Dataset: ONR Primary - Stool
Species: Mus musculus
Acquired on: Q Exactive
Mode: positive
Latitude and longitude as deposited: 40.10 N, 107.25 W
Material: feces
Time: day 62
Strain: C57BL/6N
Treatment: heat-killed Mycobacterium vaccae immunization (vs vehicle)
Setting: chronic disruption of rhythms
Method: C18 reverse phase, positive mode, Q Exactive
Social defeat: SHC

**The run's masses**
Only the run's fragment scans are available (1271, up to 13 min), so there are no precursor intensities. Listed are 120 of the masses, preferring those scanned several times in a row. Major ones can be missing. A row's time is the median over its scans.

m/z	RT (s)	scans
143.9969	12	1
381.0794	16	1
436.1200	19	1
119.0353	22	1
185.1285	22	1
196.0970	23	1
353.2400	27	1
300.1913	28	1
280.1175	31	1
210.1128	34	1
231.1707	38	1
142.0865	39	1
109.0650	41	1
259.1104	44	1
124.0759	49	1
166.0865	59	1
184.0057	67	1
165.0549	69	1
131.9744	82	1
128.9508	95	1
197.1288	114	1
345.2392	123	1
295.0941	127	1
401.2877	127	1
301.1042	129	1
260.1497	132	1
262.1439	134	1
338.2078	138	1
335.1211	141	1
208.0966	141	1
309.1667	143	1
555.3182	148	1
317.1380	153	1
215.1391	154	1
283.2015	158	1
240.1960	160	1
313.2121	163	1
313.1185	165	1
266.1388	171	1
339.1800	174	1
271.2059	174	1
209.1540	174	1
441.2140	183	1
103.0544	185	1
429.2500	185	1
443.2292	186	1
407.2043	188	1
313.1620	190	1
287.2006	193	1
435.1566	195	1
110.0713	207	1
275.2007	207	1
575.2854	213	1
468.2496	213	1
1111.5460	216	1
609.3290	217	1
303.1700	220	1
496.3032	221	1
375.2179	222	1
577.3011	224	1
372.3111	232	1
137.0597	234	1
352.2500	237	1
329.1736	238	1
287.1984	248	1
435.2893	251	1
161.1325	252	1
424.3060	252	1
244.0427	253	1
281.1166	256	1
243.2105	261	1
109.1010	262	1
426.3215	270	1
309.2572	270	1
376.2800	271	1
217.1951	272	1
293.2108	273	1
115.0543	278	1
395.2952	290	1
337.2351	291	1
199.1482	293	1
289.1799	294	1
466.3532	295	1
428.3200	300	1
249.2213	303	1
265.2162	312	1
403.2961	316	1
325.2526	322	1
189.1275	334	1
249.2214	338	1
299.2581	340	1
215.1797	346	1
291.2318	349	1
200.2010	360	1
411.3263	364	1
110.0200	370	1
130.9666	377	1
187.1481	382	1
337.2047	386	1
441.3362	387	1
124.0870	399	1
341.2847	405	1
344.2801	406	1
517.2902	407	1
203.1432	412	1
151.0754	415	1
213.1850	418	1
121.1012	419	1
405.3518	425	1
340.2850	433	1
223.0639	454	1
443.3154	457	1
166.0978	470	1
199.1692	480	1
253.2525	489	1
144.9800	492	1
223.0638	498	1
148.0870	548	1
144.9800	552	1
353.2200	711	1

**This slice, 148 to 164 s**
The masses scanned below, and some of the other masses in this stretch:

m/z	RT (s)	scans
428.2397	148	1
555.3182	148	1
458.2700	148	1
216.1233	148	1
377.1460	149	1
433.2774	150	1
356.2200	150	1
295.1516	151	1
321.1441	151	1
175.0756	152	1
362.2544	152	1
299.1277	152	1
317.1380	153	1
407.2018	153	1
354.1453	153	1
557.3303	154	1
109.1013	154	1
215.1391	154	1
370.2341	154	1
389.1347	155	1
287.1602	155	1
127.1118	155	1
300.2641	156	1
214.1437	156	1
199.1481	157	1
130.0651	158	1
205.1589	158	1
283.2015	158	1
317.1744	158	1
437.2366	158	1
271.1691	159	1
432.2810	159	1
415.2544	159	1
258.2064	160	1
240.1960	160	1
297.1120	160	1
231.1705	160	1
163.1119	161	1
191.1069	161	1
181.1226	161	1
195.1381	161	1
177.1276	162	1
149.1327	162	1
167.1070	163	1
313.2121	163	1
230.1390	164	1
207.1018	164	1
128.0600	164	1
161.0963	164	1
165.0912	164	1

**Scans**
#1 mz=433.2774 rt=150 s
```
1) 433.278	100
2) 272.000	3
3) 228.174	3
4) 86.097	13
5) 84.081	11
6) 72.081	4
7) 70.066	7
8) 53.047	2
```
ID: Ion C18H37N6O6+, likely [M+NH4]+ of C18H33N5O6; structure open. This ion alone may not settle the call. Estimated probability 0.72.
Peaks: 433.278 C18H37N6O6+ precursor; 86.097 C5H12N+; 84.081 C5H10N+; 72.081 C4H10N+; 70.066 C4H8N+

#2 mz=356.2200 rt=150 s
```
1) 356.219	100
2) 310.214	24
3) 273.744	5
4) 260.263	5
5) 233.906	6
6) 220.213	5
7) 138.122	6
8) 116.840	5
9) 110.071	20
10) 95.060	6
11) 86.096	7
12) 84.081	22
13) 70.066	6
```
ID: Small ions: 110.071 C5H8N3+, 95.060 C5H7N2+, 86.096 C5H12N+, 84.081 C5H10N+, 70.066 C4H8N+. Possible markers: 110.071 (histidine immonium), 86.096 (leucine or isoleucine immonium), 84.081 (lysine or pipecolate immonium). Formula: undetermined. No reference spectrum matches.

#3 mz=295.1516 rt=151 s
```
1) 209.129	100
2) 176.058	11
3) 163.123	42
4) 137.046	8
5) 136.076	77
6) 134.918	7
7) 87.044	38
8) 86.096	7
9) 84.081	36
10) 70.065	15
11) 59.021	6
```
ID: Small ions: 163.123 C10H15N2+, 136.076 C8H10NO+, 87.044 C4H7O2+, 86.096 C5H12N+, 84.081 C5H10N+, 70.065 C4H8N+. Possible markers: 136.076 (tyrosine immonium), 84.081 (lysine or pipecolate immonium). Formula candidates: C12H19N6O3+, score 0.31. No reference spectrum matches.

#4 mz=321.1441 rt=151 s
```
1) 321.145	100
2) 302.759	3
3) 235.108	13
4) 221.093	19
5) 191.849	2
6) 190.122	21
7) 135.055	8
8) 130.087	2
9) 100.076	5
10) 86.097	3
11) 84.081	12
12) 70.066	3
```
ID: Best ion formula, uncertain: C16H21N2O5+. May be an in-source fragment. Estimated probability 0.85.
Peaks: 321.145 C16H21N2O5+ precursor; 235.108 C12H15N2O3+ loss of C4H6O2; 221.093 C11H13N2O3+; 190.122 C12H16NO+; 135.055 C7H7N2O+; 130.087 C6H12NO2+; 100.076 C5H10NO+; 86.097 C5H12N+; 84.081 C5H10N+; 70.066 C4H8N+

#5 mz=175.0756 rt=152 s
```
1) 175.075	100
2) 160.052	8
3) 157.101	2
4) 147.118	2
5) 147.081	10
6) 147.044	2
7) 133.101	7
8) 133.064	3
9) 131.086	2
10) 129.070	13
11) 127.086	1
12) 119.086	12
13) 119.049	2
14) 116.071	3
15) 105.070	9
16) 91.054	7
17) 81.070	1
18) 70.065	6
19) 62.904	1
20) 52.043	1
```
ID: Neutral losses: CO to 147.081, C2H2O to 133.064, CO2 to 131.086, CH2O2 to 129.070. Small ions: 131.086 C10H11+, 129.070 C10H9+, 119.086 C9H11+, 105.070 C8H9+, 91.054 C7H7+, 81.070 C6H9+, 70.065 C4H8N+. Possible markers: 91.054 (benzyl or tropylium), 70.065 (proline immonium). Formula: undetermined. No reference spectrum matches.

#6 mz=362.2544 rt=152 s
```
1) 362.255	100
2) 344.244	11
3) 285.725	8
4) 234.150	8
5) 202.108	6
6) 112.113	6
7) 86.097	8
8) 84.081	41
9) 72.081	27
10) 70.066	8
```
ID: Best ion formula, uncertain: C18H36NO6+. The call may need more than this one scan. Estimated probability 0.61.
Peaks: 362.255 C18H36NO6+ precursor; 344.244 C18H34NO5+ loss of H2O; 202.108 C9H16NO4+

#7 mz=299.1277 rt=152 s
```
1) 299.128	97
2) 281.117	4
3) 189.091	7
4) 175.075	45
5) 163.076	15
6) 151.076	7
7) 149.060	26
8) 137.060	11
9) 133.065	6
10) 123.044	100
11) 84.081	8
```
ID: Composition C18H19O4+; not identified further. Estimated probability 1.00.
Peaks: 299.128 C18H19O4+ precursor; 281.117 C18H17O3+ loss of H2O; 189.091 C12H13O2+; 175.075 C11H11O2+; 163.076 C10H11O2+; 151.076 C9H11O2+; 149.060 C9H9O2+; 137.060 C8H9O2+; 133.065 C9H9O+; 123.044 C7H7O2+

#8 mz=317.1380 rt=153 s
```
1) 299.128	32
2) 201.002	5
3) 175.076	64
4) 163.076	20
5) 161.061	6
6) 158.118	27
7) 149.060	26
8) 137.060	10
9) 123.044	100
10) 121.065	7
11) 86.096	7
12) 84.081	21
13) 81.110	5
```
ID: Neutral losses: H2O to 299.128. Small ions: 158.118 C8H16NO2+, 137.060 C8H9O2+, 123.044 C7H7O2+, 121.065 C8H9O+, 86.096 C5H12N+, 84.081 C5H10N+. Possible markers: 84.081 (lysine or pipecolate immonium). Formula candidates: C12H22N4O4P+, score 0.22. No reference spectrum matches.

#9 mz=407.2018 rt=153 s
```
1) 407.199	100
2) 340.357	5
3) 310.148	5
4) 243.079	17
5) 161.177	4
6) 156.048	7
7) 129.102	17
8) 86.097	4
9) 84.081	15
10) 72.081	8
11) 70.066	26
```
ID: Small ions: 129.102 C6H13N2O+, 86.097 C5H12N+, 84.081 C5H10N+, 72.081 C4H10N+, 70.066 C4H8N+. Possible markers: 86.097 (leucine or isoleucine immonium), 84.081 (lysine or pipecolate immonium), 70.066 (proline immonium). Formula: undetermined. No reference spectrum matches.

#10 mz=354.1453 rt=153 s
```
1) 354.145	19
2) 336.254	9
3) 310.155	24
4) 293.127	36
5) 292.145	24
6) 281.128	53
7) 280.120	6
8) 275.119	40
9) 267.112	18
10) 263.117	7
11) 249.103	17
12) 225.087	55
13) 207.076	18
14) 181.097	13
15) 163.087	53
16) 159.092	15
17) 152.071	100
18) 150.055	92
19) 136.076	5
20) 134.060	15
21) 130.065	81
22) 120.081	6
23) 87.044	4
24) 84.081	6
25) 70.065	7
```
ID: Ion C19H20N3O4+, likely [M+H]+ of C19H19N3O4; structure open. Estimated probability 0.87.
Peaks: 354.145 C19H20N3O4+ precursor; 310.155 C18H20N3O2+ loss of CO2; 292.145 C18H18N3O+ loss of CH2O3; 281.128 C17H17N2O2+ loss of C2H3NO2; 275.119 C18H15N2O+ loss of CH5NO3; 249.103 C16H13N2O+; 225.087 C10H13N2O4+; 207.076 C10H11N2O3+; 181.097 C9H13N2O2+; 163.087 C9H11N2O+; 159.092 C10H11N2+; 152.071 C8H10NO2+; 150.055 C8H8NO2+; 136.076 C8H10NO+; 134.060 C8H8NO+; 130.065 C9H8N+; 120.081 C8H10N+; 87.044 C4H7O2+; 84.081 C5H10N+; 70.065 C4H8N+
Chance of each structure for C19H19N3O4 [M+H]+: Cc1ncc(CO)c(C2NC(C(=O)O)Cc3c2[nH]c2ccccc32)c1O: 0.46; Cc1ncc(CO)c(C=NC(Cc2c[nH]c3ccccc23)C(=O)O)c1O: 0.09; O=C(O)C1=CC(=CC=NC(Cc2c[nH]c3ccccc23)C(=O)O)CCN1: 0.03; something else: 0.42

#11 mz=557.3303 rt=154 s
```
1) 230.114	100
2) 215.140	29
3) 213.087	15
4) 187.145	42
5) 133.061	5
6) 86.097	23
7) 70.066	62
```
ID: Ion C25H45N6O8+, likely [M+H]+ of C25H44N6O8; structure open. Estimated probability 0.86. Class: Polypeptides.
Peaks: 230.114 C9H16N3O4+; 215.140 C10H19N2O3+; 213.087 C9H13N2O4+; 187.145 C9H19N2O2+; 133.061 C4H9N2O3+; 86.097 C5H12N+; 70.066 C4H8N+

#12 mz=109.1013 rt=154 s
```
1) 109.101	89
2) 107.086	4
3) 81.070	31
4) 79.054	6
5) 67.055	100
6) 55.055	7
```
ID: Composition C8H13+; not identified further. Estimated probability 1.00.
Peaks: 109.101 C8H13+ precursor; 81.070 C6H9+ loss of C2H4; 79.054 C6H7+ loss of C2H6; 67.055 C5H7+ loss of C3H6; 55.055 C4H7+ loss of C4H6

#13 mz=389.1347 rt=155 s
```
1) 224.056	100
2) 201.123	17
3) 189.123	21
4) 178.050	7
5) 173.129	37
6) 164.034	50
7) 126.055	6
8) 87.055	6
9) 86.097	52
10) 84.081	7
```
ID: Ion C19H21N2O7+, likely [M+H]+ of C19H20N2O7; structure open. Estimated probability 0.88. Class: Carboxylic acids and derivatives. This scan alone may not settle the call.
Peaks: 224.056 C10H10NO5+; 178.050 C9H8NO3+; 164.034 C8H6NO3+; 126.055 C6H8NO2+; 87.055 C3H7N2O+; 86.097 C5H12N+; 84.081 C5H10N+

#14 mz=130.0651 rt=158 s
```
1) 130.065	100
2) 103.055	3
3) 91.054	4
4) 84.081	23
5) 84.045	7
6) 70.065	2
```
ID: Best ion formula, uncertain: C9H8N+. May be an in-source fragment.

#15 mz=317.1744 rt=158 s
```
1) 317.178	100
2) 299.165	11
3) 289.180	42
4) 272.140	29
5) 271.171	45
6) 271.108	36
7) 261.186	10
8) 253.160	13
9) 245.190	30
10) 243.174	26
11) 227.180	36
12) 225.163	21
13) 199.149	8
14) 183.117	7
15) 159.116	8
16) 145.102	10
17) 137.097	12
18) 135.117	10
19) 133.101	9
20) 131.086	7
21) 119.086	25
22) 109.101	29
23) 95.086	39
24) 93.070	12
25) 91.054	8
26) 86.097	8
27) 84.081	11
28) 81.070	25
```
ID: Neutral losses: H2O to 299.165, CO to 289.180, C2H2O3 to 243.174. Small ions: 137.097 C9H13O+, 135.117 C10H15+, 133.101 C10H13+, 131.086 C10H11+, 119.086 C9H11+, 109.101 C8H13+, 95.086 C7H11+, 93.070 C7H9+, 91.054 C7H7+, 86.097 C5H12N+, 84.081 C5H10N+, 81.070 C6H9+. Possible markers: 91.054 (benzyl or tropylium), 86.097 (leucine or isoleucine immonium), 84.081 (lysine or pipecolate immonium). Formula: undetermined. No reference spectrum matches.

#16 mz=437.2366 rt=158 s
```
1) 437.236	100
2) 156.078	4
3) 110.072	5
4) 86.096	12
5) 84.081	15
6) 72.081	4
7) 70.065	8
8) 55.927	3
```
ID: Small ions: 110.072 C5H8N3+, 86.096 C5H12N+, 84.081 C5H10N+, 72.081 C4H10N+, 70.065 C4H8N+. Possible markers: 110.072 (histidine immonium), 86.096 (leucine or isoleucine immonium), 84.081 (lysine or pipecolate immonium). Formula: undetermined. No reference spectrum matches.

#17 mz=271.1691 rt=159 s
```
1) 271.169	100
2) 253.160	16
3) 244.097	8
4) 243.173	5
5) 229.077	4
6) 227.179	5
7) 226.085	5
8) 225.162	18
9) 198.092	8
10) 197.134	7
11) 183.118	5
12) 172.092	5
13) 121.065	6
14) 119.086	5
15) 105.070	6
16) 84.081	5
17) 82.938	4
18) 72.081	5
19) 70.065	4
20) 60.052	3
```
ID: Neutral losses: CO2 to 227.179. Small ions: 121.065 C8H9O+, 119.086 C9H11+, 105.070 C8H9+, 84.081 C5H10N+, 72.081 C4H10N+, 70.065 C4H8N+. Possible markers: 84.081 (lysine or pipecolate immonium), 70.065 (proline immonium). Formula: undetermined. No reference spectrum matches.

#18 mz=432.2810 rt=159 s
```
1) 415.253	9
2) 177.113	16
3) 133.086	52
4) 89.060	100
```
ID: [M+NH4]+ of C18H38O10, probably Nonaethylene glycol, OCCOCCOCCOCCOCCOCCOCCOCCOCCO. Estimated probability 0.87. Class: Organooxygen compounds.
Peaks: 415.253 C18H39O10+ loss of NH3; 177.113 C8H17O4+ (*CCOCCOCCOCCO); 133.086 C6H13O3+ (*CCOCCOCCO); 89.060 C4H9O2+ (*CCOCCO)
Chance of each structure for C18H38O10 [M+NH4]+: Nonaethylene glycol, OCCOCCOCCOCCOCCOCCOCCOCCOCCO: 0.87; something else: 0.13

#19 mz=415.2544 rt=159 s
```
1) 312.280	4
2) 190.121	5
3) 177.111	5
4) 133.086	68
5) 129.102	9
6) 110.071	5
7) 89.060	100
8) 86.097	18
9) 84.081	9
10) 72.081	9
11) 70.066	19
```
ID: Comes out with scan 18, and the two masses fit one molecule, C18H38O10, as [M+NH4]+ there and [M+H]+ here. Going by this scan only: Small ions: 133.086 C6H13O3+, 129.102 C6H13N2O+, 110.071 C5H8N3+, 89.060 C4H9O2+, 86.097 C5H12N+, 84.081 C5H10N+, 72.081 C4H10N+, 70.066 C4H8N+. Possible markers: 133.086 (polyethylene glycol unit), 89.060 (polyethylene glycol unit), 86.097 (leucine or isoleucine immonium). Formula: undetermined. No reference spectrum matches.

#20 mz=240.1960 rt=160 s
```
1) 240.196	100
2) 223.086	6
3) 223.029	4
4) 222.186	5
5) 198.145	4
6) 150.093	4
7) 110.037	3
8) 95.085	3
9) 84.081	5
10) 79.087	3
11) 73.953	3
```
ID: Best ion formula, uncertain: C14H26NO2+.

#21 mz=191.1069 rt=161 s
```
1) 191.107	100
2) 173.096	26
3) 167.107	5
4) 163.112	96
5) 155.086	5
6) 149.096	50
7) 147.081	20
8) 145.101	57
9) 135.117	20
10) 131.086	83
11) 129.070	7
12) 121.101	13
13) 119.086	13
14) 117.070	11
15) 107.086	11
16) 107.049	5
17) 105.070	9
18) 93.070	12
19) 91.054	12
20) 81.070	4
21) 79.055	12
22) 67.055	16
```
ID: Composition C12H15O2+; not identified further. Estimated probability 1.00.
Peaks: 191.107 C12H15O2+ precursor; 173.096 C12H13O+ loss of H2O; 163.112 C11H15O+ loss of CO; 155.086 C12H11+ loss of 2 H2O; 149.096 C10H13O+ loss of C2H2O; 147.081 C10H11O+ loss of C2H4O; 145.101 C11H13+ loss of CH2O2; 135.117 C10H15+ loss of C2O2; 131.086 C10H11+ loss of C2H4O2; 129.070 C10H9+ loss of C2H6O2; 121.101 C9H13+ loss of C3H2O2; 119.086 C9H11+ loss of C3H4O2; 117.070 C9H9+ loss of C3H6O2; 107.086 C8H11+ loss of C4H4O2; 107.049 C7H7O+ loss of C5H8O; 105.070 C8H9+ loss of C4H6O2; 93.070 C7H9+ loss of C5H6O2; 91.054 C7H7+; 81.070 C6H9+; 79.055 C6H7+; 67.055 C5H7+

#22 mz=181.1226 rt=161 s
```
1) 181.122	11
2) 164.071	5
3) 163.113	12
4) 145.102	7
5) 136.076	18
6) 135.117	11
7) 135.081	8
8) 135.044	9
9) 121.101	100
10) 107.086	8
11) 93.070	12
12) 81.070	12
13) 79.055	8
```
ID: Ion C11H17O2+, likely [M+H]+ of C11H16O2; structure open. Estimated probability 0.87.
Peaks: 181.122 C11H17O2+ precursor; 163.113 C11H15O+ loss of H2O; 145.102 C11H13+ loss of 2 H2O; 135.117 C10H15+ loss of CH2O2; 135.081 C9H11O+ loss of C2H6O; 121.101 C9H13+ loss of C2H4O2; 107.086 C8H11+ loss of C3H6O2; 93.070 C7H9+ loss of C4H8O2; 81.070 C6H9+; 79.055 C6H7+

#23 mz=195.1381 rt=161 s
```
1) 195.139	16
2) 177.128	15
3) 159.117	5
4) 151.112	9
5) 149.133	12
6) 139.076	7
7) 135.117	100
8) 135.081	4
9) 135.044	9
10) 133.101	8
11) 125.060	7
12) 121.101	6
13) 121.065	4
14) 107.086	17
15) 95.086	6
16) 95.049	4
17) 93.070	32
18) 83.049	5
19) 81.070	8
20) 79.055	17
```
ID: Composition C12H19O2+; not identified further. Estimated probability 1.00.
Peaks: 195.139 C12H19O2+ precursor; 177.128 C12H17O+ loss of H2O; 159.117 C12H15+ loss of 2 H2O; 151.112 C10H15O+ loss of C2H4O; 149.133 C11H17+ loss of CH2O2; 139.076 C8H11O2+ loss of C4H8; 135.117 C10H15+ loss of C2H4O2; 135.081 C9H11O+ loss of C3H8O; 133.101 C10H13+ loss of C2H6O2; 125.060 C7H9O2+ loss of C5H10; 121.101 C9H13+ loss of C3H6O2; 121.065 C8H9O+ loss of C4H10O; 107.086 C8H11+ loss of C4H8O2; 95.086 C7H11+; 95.049 C6H7O+; 93.070 C7H9+; 83.049 C5H7O+; 81.070 C6H9+; 79.055 C6H7+

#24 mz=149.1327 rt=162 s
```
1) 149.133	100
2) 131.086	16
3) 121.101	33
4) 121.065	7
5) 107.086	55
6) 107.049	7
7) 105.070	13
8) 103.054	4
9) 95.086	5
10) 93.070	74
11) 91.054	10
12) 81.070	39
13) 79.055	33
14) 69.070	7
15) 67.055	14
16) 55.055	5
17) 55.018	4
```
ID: Composition C11H17+; not identified further. Estimated probability 1.00.
Peaks: 149.133 C11H17+ precursor; 121.101 C9H13+ loss of C2H4; 107.086 C8H11+ loss of C3H6; 105.070 C8H9+ loss of C3H8; 95.086 C7H11+ loss of C4H6; 93.070 C7H9+ loss of C4H8; 91.054 C7H7+ loss of C4H10; 81.070 C6H9+ loss of C5H8; 79.055 C6H7+ loss of C5H10; 69.070 C5H9+ loss of C6H8; 67.055 C5H7+ loss of C6H10; 55.055 C4H7+ loss of C7H10

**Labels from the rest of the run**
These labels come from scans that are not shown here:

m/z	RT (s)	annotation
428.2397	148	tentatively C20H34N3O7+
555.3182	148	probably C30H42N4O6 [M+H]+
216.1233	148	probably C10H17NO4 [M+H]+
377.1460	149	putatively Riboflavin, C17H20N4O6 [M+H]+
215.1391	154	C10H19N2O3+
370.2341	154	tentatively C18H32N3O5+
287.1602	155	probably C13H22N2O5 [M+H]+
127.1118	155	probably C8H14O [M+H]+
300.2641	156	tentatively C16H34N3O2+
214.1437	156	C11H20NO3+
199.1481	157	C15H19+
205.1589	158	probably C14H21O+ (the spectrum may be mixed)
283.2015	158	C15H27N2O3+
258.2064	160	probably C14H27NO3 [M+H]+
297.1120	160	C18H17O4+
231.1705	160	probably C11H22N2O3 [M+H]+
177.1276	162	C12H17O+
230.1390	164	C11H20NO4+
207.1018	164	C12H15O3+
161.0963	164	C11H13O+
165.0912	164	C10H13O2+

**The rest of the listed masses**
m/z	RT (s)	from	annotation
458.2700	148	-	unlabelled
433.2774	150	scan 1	probably C18H33N5O6 [M+NH4]+
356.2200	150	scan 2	unlabelled
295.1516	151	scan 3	unlabelled
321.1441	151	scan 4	tentatively C16H21N2O5+
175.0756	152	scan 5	unlabelled
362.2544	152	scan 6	tentatively C18H36NO6+
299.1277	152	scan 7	C18H19O4+
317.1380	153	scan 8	unlabelled
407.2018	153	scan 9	unlabelled
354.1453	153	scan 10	probably C19H19N3O4 [M+H]+
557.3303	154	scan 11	probably C25H44N6O8 [M+H]+
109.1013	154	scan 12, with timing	probably [M+H-H2O]+ of the molecule that gives 127.1118 (C8H14O)
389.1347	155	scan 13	probably C19H20N2O7 [M+H]+
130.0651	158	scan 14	tentatively C9H8N+
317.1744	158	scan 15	unlabelled
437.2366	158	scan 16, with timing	probably [M+Na]+ of the molecule that gives 432.2810 (likely Nonaethylene glycol), usually a lab contaminant
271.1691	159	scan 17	unlabelled
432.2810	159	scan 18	likely Nonaethylene glycol, C18H38O10 [M+NH4]+, usually a lab contaminant
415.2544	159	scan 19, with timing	probably [M+H]+ of the molecule that gives 432.2810 (likely Nonaethylene glycol), usually a lab contaminant
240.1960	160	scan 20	tentatively C14H26NO2+
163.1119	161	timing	probably [M+H-H2O]+ of the molecule that gives 181.1226 (C11H16O2)
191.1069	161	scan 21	C12H15O2+
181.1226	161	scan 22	probably C11H16O2 [M+H]+
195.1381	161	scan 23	C12H19O2+
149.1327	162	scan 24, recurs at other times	C11H17+ (perhaps background, or a peak's tail)
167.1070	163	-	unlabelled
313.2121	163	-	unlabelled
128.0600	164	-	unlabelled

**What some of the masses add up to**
- At 155 s, 2 masses probably come from one molecule, C8H14O: 127.1118 [M+H]+ and 109.1013 [M+H-H2O]+.
- At 159 s, 3 masses probably come from one molecule, likely Nonaethylene glycol (C18H38O10), usually a lab contaminant: 432.2810 [M+NH4]+, 415.2544 [M+H]+ and 437.2366 [M+Na]+.
- At 161 s, 2 masses probably come from one molecule, C11H16O2: 181.1226 [M+H]+ and 163.1119 [M+H-H2O]+.